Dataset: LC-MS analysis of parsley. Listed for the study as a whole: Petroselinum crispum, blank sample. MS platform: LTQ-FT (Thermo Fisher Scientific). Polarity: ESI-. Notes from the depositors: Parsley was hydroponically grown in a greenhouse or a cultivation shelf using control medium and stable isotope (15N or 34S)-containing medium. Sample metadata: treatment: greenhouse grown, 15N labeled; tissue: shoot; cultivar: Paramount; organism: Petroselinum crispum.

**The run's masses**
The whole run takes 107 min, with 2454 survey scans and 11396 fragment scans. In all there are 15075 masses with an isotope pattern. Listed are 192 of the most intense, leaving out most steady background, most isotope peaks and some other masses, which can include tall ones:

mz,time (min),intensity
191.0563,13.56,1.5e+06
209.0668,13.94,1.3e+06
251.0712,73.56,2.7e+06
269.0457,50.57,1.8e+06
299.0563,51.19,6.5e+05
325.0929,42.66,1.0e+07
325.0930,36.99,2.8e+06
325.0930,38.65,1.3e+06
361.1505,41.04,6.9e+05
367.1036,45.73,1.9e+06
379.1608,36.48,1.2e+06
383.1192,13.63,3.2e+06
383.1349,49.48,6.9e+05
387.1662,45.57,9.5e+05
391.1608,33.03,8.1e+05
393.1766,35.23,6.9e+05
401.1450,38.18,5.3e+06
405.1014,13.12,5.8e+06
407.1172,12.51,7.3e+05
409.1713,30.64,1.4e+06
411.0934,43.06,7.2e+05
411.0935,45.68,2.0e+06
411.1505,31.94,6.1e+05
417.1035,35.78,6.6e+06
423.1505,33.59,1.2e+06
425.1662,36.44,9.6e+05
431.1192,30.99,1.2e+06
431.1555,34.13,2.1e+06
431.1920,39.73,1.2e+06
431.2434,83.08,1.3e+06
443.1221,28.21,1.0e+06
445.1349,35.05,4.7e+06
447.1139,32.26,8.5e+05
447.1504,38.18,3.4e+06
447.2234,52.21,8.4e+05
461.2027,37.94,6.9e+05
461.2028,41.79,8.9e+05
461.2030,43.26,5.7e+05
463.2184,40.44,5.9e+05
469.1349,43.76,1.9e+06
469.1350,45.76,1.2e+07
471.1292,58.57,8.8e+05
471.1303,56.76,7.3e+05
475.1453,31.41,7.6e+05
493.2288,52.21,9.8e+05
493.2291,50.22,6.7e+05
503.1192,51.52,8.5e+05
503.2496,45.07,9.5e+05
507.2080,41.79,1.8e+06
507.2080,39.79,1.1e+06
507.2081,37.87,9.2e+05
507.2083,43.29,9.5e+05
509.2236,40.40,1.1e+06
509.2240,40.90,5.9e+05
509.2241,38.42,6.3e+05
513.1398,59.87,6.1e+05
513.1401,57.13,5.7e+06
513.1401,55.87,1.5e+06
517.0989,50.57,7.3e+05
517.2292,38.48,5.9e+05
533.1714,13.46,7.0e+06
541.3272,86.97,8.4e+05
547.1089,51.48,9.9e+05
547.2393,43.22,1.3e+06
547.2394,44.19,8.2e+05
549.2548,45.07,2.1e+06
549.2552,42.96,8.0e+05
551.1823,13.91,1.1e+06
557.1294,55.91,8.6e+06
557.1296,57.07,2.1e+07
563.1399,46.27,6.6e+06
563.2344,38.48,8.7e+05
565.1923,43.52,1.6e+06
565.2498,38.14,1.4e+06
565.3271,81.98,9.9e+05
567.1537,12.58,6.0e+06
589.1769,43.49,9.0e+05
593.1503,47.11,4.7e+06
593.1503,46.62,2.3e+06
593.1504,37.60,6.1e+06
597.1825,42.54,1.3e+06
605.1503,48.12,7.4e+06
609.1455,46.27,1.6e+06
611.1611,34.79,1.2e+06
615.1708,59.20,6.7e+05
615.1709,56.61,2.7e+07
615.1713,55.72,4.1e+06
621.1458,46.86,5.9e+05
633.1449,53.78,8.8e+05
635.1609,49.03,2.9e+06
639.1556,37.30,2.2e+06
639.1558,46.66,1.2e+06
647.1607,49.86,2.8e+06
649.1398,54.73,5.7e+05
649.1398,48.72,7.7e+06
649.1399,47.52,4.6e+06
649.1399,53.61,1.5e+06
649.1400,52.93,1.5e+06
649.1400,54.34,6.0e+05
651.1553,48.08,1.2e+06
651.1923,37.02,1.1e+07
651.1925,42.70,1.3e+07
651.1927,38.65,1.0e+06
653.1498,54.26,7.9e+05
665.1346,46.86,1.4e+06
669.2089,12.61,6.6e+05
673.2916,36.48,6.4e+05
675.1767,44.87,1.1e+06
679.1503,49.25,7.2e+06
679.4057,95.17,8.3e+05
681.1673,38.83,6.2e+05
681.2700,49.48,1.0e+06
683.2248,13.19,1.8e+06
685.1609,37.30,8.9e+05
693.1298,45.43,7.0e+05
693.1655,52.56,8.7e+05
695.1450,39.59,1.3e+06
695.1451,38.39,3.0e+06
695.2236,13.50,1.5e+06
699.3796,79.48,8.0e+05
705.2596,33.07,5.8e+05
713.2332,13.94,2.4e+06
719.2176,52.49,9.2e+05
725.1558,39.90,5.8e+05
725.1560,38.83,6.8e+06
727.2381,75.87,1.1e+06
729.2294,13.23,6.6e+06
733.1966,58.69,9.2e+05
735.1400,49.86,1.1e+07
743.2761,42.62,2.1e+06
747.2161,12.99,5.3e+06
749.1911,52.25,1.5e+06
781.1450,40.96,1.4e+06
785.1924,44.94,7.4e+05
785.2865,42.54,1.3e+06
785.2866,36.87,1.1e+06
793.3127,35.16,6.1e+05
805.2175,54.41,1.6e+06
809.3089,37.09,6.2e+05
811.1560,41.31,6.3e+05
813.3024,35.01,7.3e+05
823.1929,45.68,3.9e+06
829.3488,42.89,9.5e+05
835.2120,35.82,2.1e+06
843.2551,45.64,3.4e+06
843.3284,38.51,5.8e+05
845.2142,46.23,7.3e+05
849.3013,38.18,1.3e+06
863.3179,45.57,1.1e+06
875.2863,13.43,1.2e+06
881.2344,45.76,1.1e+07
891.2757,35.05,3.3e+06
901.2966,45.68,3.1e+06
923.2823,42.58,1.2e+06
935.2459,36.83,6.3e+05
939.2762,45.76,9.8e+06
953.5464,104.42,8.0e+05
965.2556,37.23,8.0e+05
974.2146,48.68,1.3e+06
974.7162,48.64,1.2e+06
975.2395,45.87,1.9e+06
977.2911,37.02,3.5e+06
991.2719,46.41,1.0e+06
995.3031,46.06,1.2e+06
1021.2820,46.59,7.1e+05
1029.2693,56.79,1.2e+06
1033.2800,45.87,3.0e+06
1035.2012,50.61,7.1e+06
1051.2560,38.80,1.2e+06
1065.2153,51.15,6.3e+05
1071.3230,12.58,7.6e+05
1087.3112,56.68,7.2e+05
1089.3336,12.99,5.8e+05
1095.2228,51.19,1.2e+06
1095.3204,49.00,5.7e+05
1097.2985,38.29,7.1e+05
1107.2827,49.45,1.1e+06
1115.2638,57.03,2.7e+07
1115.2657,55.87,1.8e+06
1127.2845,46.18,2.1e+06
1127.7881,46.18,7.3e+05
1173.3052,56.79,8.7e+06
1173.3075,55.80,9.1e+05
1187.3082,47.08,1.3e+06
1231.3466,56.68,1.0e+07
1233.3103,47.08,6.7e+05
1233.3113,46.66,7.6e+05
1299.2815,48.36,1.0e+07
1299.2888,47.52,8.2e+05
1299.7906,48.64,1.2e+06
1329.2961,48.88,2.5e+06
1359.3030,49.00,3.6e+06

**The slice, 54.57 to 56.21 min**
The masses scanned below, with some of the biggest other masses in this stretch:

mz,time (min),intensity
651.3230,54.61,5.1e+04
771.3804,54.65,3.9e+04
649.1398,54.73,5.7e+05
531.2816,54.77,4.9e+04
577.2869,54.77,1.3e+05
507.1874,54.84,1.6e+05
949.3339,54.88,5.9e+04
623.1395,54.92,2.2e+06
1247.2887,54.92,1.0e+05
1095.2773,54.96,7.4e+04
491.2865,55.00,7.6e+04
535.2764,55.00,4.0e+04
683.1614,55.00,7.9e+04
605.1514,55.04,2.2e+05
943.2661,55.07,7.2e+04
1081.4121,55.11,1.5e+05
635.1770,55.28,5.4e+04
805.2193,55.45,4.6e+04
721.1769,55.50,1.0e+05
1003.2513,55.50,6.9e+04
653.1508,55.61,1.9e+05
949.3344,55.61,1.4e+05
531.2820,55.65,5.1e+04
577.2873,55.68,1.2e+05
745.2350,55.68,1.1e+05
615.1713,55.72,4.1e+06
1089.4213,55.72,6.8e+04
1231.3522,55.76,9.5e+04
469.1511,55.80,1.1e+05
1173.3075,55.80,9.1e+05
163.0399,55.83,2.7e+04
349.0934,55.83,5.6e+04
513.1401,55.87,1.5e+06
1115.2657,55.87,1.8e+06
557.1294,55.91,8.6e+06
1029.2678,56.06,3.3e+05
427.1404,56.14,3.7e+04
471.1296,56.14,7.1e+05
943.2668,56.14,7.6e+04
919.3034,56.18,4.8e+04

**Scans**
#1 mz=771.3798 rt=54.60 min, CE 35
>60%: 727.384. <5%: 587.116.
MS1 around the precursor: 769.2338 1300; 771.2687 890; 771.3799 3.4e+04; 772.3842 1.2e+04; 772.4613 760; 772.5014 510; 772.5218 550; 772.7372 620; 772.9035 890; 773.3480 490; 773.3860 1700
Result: Best ion formula, uncertain: C38H59O16-. This scan alone may not settle the call.

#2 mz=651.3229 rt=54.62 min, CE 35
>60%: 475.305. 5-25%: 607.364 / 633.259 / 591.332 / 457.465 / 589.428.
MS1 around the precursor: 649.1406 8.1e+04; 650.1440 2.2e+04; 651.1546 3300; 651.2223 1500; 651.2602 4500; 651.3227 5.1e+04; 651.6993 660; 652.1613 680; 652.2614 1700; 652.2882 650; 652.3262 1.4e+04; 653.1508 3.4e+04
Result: Tentative formulas, best first: C30H51O15- 0.55. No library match.

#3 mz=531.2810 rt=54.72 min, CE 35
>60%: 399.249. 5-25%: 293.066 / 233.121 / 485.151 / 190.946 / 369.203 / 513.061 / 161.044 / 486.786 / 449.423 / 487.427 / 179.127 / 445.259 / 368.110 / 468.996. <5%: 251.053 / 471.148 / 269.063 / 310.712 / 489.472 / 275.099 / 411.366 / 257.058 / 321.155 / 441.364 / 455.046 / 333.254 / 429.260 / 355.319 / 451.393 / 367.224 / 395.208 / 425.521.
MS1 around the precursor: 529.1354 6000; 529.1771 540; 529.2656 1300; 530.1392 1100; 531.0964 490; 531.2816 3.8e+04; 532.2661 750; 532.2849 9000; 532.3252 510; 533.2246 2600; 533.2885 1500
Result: Best ion formula, uncertain: C26H43O11-. Another ion of the same compound would help confirm this. Some main peaks are unassigned, so the spectrum may be mixed.

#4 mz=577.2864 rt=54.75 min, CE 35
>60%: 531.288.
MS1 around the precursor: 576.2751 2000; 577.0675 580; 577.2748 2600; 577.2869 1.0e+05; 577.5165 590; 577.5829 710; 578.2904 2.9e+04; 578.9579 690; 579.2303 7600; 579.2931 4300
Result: The ion is C27H45O13-. This scan alone may not settle the call.

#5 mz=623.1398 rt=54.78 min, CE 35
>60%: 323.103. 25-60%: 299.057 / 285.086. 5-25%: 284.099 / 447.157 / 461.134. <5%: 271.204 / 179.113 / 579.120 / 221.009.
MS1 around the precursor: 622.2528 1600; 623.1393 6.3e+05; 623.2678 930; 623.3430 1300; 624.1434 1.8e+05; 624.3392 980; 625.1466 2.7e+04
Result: Best ion formula, uncertain: C31H27O14-. This scan alone may not settle the call. Some main peaks are unassigned, so the spectrum may be mixed.

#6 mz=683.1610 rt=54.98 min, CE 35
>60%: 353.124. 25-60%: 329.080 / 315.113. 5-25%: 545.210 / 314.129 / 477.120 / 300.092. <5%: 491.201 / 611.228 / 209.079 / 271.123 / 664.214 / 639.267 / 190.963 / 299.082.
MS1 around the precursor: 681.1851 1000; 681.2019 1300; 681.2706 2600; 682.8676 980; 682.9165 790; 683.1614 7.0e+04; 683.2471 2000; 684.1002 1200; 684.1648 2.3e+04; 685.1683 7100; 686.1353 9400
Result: Best ion formula, uncertain: C33H31O16-. This scan alone may not settle the call.
Annotated peaks: 353.124 C17H21O8-; 477.120 C26H21O9-

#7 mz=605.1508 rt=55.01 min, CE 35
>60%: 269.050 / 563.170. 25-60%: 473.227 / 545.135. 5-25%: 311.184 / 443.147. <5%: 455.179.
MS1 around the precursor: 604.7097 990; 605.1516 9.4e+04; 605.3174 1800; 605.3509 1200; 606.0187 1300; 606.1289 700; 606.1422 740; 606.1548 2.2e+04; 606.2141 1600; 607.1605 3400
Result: The ion is C28H29O15-. This scan alone may not settle the call.

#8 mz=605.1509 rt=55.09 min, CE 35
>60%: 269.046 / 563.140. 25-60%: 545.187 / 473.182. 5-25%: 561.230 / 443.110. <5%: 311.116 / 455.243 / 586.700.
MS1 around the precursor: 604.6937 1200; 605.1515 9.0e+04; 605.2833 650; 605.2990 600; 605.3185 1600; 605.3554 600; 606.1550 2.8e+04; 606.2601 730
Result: C28H29O15-; most likely C28H30O15 as [M-H]-. No structure assigned.
Annotated peaks: 269.046 C15H9O5-; 473.182 C25H29O9- loss of C3O6; 563.140 C26H27O14- loss of C2H2O

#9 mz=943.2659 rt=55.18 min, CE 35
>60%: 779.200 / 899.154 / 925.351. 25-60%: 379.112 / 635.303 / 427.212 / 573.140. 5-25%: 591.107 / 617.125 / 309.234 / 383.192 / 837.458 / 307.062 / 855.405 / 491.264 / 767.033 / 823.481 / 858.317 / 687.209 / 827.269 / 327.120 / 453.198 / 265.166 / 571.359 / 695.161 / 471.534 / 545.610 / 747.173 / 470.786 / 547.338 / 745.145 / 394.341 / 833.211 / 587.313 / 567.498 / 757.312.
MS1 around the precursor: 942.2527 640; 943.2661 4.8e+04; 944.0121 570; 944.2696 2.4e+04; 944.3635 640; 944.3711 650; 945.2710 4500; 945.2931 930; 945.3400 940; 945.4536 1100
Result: Best ion formula, uncertain: C48H47O20-.
Annotated peaks: 265.166 C12H25O6-; 307.062 C18H11O5-; 379.112 C29H15O-; 383.192 C16H31O10-; 427.212 C25H31O6-; 573.140 C31H25O11-; 635.303 C40H43O7-; 687.209 C37H35O13-; 695.161 C34H31O16-; 747.173 C41H31O14- loss of C7H16O6; 779.200 C42H35O15- loss of C6H12O5; 833.211 C45H37O16-

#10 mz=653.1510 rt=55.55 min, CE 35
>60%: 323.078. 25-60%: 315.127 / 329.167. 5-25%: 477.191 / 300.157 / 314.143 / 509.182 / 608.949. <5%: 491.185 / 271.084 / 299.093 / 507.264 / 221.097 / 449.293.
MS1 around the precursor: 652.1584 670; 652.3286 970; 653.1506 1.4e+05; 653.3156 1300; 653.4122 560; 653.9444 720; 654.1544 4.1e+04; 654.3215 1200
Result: Tentative formulas, best first: C24H35N2O15P2- 0.19. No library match.

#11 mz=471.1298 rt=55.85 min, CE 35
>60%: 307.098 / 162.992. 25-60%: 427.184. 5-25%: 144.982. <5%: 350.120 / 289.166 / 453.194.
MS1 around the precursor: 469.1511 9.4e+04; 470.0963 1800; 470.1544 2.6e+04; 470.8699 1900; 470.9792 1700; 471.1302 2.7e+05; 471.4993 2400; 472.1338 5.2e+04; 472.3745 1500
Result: The ion is C24H23O10-. This scan alone may not settle the call. Some main peaks are unassigned, so the spectrum may be mixed.

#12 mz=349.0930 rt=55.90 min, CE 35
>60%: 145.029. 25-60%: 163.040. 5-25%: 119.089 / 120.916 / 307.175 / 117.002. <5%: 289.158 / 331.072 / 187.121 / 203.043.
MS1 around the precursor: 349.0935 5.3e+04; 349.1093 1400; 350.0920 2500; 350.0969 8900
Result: Best ion formula, uncertain: C17H17O8-.
Annotated peaks: 145.029 C9H5O2-; 163.040 C9H7O3- loss of C8H10O5

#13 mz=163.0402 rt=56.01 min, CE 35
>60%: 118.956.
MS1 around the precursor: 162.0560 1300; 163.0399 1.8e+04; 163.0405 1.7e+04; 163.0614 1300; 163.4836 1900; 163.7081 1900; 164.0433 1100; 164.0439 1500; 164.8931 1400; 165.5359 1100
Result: Best ion formula, uncertain: C9H7O3-. This scan alone may not settle the call. Some main peaks are unassigned, so the spectrum may be mixed. The spectrum may be mixed.

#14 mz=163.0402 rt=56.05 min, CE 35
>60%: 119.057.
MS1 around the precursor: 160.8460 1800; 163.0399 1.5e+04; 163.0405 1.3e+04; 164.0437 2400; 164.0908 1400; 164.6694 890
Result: Best ion formula, uncertain: C9H7O3-. Some main peaks are unassigned, so the spectrum may be mixed.

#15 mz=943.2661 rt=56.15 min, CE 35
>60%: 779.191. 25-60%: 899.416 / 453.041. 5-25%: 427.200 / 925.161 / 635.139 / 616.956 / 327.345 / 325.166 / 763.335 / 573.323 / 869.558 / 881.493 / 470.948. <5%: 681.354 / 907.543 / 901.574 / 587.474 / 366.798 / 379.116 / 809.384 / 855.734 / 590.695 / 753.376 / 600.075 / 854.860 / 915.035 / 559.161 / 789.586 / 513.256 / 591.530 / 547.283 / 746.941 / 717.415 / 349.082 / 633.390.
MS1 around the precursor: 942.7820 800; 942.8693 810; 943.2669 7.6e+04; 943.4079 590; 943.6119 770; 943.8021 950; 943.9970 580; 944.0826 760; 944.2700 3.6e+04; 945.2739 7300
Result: Best ion formula, uncertain: C48H47O20-. This scan alone may not settle the call.

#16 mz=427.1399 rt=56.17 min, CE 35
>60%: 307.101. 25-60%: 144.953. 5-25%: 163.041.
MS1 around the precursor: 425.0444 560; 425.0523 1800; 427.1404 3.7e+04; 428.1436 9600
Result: The ion is C23H23O8-.

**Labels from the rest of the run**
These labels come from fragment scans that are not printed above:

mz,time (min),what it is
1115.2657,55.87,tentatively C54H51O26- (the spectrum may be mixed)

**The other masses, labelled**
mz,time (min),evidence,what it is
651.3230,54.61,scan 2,not assigned
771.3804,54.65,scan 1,tentatively C38H59O16-
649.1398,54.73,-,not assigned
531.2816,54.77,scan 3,tentatively C26H43O11- (the spectrum may be mixed)
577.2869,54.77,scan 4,probably C27H45O13-
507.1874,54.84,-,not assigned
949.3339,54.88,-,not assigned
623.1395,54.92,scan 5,tentatively C31H27O14- (the spectrum may be mixed)
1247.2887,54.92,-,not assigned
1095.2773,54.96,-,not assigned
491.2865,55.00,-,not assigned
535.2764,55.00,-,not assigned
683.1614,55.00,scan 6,tentatively C33H31O16-
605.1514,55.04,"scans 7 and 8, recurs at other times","probably C28H30O15 [M-H]- (perhaps background, or a peak's tail)"
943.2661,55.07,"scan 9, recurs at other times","tentatively C48H47O20- (perhaps background, or a peak's tail)"
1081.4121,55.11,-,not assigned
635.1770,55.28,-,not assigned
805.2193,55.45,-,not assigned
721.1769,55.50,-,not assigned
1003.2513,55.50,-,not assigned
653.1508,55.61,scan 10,not assigned
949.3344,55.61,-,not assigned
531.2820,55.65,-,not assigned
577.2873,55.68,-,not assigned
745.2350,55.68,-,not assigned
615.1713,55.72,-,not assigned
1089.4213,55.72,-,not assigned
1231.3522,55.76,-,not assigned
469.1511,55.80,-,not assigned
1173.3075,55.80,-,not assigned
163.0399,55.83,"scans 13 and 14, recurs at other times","tentatively C9H7O3- (the spectrum may be mixed) (perhaps background, or a peak's tail)"
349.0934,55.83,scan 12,tentatively C17H17O8-
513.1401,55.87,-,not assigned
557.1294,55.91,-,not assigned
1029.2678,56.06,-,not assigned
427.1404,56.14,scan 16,probably C23H23O8-
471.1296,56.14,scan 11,probably C24H23O10- (the spectrum may be mixed)
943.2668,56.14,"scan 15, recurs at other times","tentatively C48H47O20- (perhaps background, or a peak's tail)"
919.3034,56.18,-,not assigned